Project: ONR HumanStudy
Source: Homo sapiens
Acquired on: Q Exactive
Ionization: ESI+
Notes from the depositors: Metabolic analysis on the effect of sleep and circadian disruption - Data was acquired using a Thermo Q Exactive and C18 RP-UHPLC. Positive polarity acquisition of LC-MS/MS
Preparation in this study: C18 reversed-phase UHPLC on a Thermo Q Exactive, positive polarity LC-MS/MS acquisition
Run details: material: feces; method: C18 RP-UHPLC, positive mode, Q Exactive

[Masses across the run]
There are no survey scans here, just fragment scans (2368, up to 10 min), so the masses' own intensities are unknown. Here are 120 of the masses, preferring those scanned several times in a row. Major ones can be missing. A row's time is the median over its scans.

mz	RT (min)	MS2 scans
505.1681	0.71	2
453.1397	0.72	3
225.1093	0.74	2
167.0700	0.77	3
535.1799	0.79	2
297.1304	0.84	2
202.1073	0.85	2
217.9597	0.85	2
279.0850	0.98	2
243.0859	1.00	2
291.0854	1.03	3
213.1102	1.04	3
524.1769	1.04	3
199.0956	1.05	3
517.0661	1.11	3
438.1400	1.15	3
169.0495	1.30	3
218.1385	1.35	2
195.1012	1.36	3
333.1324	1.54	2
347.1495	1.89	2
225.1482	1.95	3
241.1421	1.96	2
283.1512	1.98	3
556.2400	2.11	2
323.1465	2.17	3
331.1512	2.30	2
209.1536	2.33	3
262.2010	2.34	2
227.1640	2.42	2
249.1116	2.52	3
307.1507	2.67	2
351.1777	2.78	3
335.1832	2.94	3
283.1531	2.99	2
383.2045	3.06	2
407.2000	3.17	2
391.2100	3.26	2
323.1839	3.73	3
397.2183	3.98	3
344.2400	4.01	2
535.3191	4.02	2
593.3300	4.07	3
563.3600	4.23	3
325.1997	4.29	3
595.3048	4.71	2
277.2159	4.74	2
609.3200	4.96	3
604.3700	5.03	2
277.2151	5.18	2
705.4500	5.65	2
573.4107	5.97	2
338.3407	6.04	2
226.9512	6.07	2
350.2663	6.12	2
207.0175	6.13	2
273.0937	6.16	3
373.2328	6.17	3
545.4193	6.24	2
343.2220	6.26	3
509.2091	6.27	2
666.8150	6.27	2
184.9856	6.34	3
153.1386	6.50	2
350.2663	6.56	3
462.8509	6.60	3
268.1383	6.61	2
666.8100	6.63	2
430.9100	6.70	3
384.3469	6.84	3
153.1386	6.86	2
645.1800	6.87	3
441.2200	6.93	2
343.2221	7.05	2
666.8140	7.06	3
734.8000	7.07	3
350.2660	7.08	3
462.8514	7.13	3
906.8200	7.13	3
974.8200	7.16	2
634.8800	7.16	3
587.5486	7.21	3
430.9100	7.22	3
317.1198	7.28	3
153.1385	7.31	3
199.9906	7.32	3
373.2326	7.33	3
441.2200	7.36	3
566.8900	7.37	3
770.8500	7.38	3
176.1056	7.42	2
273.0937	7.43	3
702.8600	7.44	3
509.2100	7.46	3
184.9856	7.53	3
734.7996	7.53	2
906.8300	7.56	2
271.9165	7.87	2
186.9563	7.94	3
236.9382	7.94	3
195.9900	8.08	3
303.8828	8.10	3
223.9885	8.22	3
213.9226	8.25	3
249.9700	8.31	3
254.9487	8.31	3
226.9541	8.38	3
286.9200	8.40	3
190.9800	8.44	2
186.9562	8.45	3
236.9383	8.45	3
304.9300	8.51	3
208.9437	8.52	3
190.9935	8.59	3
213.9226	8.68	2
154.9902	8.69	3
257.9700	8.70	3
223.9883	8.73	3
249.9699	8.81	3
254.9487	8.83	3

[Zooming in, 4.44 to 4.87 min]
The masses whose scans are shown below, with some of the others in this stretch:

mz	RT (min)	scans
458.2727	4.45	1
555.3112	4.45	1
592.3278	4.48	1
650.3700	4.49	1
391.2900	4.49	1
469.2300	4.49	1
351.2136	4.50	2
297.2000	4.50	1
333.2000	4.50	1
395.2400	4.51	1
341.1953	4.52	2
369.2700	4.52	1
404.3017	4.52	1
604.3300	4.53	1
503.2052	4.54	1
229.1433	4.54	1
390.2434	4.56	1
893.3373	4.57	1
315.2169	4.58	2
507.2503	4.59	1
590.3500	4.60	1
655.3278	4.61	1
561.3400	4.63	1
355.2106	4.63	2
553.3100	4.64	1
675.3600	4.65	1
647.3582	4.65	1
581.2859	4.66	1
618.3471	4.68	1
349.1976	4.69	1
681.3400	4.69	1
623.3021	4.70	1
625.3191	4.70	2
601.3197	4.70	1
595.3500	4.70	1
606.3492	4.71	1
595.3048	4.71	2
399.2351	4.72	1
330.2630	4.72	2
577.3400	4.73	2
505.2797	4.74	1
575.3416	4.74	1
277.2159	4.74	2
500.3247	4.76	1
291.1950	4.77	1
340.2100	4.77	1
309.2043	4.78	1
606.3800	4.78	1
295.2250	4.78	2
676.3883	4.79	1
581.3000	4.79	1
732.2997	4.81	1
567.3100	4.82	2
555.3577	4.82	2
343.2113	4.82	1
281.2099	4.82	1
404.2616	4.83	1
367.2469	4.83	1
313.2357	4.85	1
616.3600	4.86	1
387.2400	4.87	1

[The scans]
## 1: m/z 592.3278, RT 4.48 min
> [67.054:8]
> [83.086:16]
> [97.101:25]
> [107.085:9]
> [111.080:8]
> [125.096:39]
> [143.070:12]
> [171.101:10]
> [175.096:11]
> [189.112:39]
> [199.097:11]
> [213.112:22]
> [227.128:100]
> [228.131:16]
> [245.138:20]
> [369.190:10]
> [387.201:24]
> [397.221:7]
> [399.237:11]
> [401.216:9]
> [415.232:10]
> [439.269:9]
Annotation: Fragment formulas: 387.201 C19H31O8+, 227.128 C12H19O4+, 189.112 C9H17O4+, 97.101 C7H13+. Best ion formula, uncertain: C28H50NO12+.

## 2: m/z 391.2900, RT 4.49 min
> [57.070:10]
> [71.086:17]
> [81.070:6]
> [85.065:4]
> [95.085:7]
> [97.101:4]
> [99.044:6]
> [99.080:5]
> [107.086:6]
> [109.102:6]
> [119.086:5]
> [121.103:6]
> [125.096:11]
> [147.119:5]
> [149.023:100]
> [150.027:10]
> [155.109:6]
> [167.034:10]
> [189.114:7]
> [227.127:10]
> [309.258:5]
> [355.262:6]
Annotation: Low-mass fragments fit 109.102 C8H13+, 95.085 C7H11+, 81.070 C6H9+, 71.086 C5H11+, 57.070 C4H9+. No confident formula. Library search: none.

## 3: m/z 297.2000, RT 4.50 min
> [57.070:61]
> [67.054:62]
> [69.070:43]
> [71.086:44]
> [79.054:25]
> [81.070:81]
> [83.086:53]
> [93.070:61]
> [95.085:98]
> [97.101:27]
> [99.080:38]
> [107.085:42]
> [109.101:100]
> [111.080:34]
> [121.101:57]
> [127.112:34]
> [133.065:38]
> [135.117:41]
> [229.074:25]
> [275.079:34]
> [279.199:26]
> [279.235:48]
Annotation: Low-mass fragments fit 109.101 C8H13+, 95.085 C7H11+, 93.070 C7H9+, 81.070 C6H9+, 67.054 C5H7+. Ranked ion formulas (unconfirmed): C16H29N2OS+ 0.11. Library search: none.

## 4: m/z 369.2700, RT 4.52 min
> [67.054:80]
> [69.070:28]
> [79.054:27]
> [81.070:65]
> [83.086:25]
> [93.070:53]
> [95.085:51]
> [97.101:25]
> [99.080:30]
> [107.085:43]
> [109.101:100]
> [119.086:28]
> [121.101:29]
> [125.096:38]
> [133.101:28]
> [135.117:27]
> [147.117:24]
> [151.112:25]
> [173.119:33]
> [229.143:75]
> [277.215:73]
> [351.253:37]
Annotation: Low-mass fragments fit 109.101 C8H13+, 95.085 C7H11+, 93.070 C7H9+, 81.070 C6H9+, 67.054 C5H7+. No confident formula. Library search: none.

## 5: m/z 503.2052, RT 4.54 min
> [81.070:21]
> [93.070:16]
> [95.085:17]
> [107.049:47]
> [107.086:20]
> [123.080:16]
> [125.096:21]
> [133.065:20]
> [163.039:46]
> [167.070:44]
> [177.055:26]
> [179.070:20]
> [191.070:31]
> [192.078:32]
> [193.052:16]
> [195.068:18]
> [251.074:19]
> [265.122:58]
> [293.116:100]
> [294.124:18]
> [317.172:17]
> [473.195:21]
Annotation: Losses from the precursor: CH2O to 473.195. Likely formula C30H30O7 ([M+H]+, ion C30H31O7+).

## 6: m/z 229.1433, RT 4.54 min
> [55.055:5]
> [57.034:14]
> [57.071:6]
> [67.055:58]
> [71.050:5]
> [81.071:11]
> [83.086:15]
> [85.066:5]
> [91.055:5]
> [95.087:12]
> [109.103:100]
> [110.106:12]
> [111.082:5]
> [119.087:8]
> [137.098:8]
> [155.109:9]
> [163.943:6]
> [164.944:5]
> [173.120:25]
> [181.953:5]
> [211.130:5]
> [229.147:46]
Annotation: Losses from the precursor: C6H10O4 to 83.086. Best ion formula, uncertain: C12H21O4+. This scan alone may not settle the call.

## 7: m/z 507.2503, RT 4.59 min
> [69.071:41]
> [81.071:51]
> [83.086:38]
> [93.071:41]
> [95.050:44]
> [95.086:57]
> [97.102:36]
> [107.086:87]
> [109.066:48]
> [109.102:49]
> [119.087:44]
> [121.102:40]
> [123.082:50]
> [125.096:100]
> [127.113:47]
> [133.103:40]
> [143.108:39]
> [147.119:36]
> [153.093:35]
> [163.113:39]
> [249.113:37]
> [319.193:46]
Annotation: Low-mass fragments fit 109.102 C8H13+, 109.066 C7H9O+, 107.086 C8H11+, 95.086 C7H11+, 81.071 C6H9+. No confident formula. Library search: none.

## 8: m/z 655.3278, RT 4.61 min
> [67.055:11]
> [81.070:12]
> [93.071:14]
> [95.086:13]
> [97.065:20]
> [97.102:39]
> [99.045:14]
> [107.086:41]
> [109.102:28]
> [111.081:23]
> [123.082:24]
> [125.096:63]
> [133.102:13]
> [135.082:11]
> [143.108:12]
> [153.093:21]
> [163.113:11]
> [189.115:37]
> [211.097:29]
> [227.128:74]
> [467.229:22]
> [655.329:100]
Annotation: Best ion formula, uncertain: C31H52NaO13+.

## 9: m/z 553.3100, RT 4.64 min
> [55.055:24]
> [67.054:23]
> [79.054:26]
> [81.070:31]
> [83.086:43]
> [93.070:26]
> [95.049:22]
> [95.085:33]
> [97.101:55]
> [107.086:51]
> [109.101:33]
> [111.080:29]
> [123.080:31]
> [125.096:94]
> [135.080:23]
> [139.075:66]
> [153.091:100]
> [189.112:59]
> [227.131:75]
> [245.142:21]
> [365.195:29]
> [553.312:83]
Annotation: Low-mass fragments fit 109.101 C8H13+, 107.086 C8H11+, 97.101 C7H13+, 95.085 C7H11+, 83.086 C6H11+. No confident formula. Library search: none.

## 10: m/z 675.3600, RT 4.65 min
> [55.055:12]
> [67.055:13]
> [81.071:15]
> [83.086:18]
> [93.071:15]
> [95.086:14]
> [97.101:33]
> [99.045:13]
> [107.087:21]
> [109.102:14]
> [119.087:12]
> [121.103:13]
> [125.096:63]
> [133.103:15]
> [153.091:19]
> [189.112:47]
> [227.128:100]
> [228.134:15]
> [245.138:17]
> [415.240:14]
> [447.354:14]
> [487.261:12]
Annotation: Low-mass fragments fit 107.087 C8H11+, 97.101 C7H13+, 93.071 C7H9+, 83.086 C6H11+, 81.071 C6H9+. No confident formula. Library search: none.

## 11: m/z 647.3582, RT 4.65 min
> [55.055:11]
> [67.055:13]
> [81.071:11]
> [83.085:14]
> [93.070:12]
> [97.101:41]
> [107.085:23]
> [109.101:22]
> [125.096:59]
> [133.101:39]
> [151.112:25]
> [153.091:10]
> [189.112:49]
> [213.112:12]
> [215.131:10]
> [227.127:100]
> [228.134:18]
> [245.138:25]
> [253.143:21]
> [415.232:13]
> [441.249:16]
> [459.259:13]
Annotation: Best ion formula, uncertain: C32H55O13+. This ion alone may not settle the call.

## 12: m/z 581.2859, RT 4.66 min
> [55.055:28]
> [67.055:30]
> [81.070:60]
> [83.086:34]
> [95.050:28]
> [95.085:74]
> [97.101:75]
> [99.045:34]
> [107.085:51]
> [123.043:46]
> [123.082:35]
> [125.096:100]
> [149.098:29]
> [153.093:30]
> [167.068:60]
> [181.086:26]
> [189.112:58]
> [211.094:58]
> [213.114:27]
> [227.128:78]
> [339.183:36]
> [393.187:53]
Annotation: Low-mass fragments fit 107.085 C8H11+, 97.101 C7H13+, 95.085 C7H11+, 83.086 C6H11+, 81.070 C6H9+. No confident formula. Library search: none.

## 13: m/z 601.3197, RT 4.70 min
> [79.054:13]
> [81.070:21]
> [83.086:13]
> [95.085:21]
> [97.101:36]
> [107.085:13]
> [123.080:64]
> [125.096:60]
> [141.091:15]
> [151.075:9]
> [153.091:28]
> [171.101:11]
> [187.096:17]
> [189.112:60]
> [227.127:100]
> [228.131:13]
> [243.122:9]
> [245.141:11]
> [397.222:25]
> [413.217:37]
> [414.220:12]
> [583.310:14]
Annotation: Losses from the precursor: H2O to 583.310. Likely formula C30H48O12 ([M+H]+, ion C30H49O12+). This scan alone may not settle the call.

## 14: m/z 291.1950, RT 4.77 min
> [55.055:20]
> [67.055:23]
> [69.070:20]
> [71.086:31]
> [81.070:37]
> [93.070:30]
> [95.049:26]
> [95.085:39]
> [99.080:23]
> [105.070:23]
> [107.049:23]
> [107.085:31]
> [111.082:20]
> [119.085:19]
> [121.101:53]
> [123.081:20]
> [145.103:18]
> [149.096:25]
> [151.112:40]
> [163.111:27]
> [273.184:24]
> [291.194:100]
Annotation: Level 3: related to FA 18:4, with +O -H2 (+13.9793 Da). Ion C18H27O3+, neutral C18H26O3. Suggests CH2 oxidized to a carbonyl. Treat the relationship as a lead only.

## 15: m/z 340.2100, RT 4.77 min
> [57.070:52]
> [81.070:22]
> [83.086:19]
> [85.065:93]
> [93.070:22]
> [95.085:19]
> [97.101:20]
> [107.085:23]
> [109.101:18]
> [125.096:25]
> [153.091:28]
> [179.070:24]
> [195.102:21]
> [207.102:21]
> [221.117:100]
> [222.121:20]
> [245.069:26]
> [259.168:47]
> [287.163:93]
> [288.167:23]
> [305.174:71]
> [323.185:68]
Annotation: Fragment formulas: 287.163 C18H23O3+, 221.117 C13H17O3+, 85.065 C5H9O+. Likely formula C18H26O5 ([M+NH4]+, ion C18H30NO5+).

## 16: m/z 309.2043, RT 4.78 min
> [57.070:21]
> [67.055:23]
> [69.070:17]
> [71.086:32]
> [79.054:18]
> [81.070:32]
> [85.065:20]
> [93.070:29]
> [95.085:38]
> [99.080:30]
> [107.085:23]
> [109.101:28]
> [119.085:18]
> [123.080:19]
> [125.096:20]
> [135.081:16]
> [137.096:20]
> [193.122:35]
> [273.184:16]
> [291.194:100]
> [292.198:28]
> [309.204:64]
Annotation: Assigned ions: 291.194 C18H27O3+, 95.085 C7H11+. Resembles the [M+H]+ spectrum of FA 18:3;O (m/z 295.2268); the precursor differs by +O -H2. Ion C18H29O4+, neutral C18H28O4. The scaffold is a hypothesis.

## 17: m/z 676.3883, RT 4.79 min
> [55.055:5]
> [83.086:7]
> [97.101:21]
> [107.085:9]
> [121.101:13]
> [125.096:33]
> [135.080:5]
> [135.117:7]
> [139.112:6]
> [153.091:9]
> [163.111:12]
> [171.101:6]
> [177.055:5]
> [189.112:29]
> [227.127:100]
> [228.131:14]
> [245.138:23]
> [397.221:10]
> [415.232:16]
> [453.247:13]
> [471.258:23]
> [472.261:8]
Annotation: Best ion formula, uncertain: C33H58NO13+. This scan alone may not settle the call.

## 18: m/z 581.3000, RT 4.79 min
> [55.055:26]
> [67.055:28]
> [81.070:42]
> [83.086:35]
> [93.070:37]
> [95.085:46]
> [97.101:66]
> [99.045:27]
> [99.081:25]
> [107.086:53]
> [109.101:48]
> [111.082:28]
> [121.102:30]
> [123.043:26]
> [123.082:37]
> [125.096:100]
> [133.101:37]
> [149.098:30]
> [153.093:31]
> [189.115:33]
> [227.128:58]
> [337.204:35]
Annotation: Low-mass fragments fit 109.101 C8H13+, 107.086 C8H11+, 97.101 C7H13+, 95.085 C7H11+, 81.070 C6H9+. No confident formula. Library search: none.

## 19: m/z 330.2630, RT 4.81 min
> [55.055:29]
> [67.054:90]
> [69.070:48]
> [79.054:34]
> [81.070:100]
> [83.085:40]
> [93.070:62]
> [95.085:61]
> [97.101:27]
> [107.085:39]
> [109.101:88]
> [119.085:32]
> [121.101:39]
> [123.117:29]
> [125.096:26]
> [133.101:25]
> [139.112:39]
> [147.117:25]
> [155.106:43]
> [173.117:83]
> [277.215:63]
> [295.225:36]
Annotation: Fragments: 81.070 C6H9+, 67.054 C5H7+. Likely formula C18H32O4 ([M+NH4]+, ion C18H36NO4+).

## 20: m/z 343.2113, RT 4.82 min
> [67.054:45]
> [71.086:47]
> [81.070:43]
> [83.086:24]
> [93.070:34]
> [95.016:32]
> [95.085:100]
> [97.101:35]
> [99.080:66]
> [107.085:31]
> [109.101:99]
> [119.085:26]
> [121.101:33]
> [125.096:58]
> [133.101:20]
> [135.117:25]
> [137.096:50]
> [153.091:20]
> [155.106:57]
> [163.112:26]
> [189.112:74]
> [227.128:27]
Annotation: Composition C18H31O6+; not identified further.

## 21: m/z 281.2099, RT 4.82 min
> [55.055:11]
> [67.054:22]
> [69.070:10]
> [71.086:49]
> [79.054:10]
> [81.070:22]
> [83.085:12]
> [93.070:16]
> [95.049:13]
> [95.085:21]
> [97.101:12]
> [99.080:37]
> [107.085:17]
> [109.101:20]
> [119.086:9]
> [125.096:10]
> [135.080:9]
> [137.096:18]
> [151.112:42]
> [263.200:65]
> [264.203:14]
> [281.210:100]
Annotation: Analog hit: FA 18:3;O2 | [M+H-H2O]+ | delta -12.0000 | -C. That gives C17H29O3+. The link is tentative.

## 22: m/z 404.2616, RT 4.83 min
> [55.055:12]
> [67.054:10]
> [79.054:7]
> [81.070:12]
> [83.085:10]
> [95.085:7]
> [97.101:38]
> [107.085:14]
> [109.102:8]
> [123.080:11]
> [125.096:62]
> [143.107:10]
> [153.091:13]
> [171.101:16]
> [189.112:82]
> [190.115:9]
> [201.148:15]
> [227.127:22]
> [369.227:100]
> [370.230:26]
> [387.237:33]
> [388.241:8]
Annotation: Likely formula C20H34O7 ([M+NH4]+, ion C20H38NO7+).

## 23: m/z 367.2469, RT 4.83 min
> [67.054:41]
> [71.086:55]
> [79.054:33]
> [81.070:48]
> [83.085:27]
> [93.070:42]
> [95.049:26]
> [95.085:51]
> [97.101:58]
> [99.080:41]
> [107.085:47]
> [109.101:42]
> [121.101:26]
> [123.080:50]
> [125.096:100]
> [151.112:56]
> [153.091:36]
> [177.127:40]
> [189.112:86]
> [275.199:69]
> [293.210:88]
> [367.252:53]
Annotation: Low-mass fragments fit 107.085 C8H11+, 97.101 C7H13+, 95.085 C7H11+, 81.070 C6H9+, 71.086 C5H11+. Ranked ion formulas (unconfirmed): C21H35O5+ 0.74. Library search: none. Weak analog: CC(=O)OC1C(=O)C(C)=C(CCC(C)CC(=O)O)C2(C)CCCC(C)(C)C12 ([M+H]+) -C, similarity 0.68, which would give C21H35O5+.

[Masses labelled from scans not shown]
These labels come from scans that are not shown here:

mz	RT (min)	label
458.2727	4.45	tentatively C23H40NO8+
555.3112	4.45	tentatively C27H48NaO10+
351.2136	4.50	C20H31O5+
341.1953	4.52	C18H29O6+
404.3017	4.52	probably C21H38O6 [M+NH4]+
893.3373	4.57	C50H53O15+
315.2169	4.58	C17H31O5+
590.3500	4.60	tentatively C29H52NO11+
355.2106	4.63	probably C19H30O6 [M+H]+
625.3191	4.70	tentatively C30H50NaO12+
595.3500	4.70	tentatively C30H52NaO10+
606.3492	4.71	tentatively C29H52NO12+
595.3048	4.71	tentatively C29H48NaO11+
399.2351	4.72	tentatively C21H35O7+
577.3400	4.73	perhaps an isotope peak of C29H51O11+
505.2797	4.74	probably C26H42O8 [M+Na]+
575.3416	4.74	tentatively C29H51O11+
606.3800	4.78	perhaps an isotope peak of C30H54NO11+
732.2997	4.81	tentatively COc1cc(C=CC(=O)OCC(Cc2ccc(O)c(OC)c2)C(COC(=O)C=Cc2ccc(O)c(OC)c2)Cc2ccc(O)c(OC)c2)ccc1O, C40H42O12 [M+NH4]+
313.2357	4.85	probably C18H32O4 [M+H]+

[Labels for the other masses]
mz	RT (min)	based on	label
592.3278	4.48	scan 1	tentatively C28H50NO12+
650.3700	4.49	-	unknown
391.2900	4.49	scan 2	unknown
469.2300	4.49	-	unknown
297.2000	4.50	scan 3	unknown
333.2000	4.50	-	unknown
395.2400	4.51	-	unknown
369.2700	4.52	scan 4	unknown
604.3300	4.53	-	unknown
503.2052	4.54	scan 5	probably C30H30O7 [M+H]+
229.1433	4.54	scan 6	tentatively C12H21O4+
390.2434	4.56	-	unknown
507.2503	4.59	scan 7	unknown
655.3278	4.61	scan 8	tentatively C31H52NaO13+
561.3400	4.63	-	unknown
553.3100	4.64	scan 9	unknown
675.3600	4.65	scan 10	unknown
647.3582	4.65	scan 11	tentatively C32H55O13+
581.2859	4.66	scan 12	unknown
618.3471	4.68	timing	probably [M+NH4]+ of the molecule that gives 601.3197 (C30H48O12)
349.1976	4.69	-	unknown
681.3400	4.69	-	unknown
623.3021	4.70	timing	probably [M+Na]+ of the molecule that gives 601.3197 (C30H48O12)
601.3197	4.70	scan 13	probably C30H48O12 [M+H]+
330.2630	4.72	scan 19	probably C18H32O4 [M+NH4]+
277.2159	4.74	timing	probably [M+H-2H2O]+ of the molecule that gives 330.2630 (C18H32O4)
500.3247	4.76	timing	probably [M+NH4]+ of the molecule that gives 505.2797 (C26H42O8)
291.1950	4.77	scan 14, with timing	probably [M+H-H2O]+ of the molecule that gives 309.2043 (C18H28O4)
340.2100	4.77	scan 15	probably C18H26O5 [M+NH4]+
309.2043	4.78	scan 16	probably C18H28O4 [M+H]+
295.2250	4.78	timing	probably [M+H-H2O]+ of the molecule that gives 330.2630 (C18H32O4)
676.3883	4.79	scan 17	tentatively C33H58NO13+
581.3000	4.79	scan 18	unknown
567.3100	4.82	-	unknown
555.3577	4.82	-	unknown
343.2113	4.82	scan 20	C18H31O6+
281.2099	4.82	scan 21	C17H29O3+
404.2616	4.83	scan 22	probably C20H34O7 [M+NH4]+
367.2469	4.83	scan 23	unknown
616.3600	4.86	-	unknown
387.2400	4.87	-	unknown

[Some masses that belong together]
- At 4.70 min, 3 masses probably come from one molecule, C30H48O12: 601.3197 [M+H]+, 623.3021 [M+Na]+ and 618.3471 [M+NH4]+.
- At 4.72 min, 3 masses probably come from one molecule, C18H32O4: 330.2630 [M+NH4]+, 295.2250 [M+H-H2O]+ and 277.2159 [M+H-2H2O]+.
- At 4.74 min, 2 masses probably come from one molecule, C26H42O8: 505.2797 [M+Na]+ and 500.3247 [M+NH4]+.
- At 4.78 min, 2 masses probably come from one molecule, C18H28O4: 309.2043 [M+H]+ and 291.1950 [M+H-H2O]+.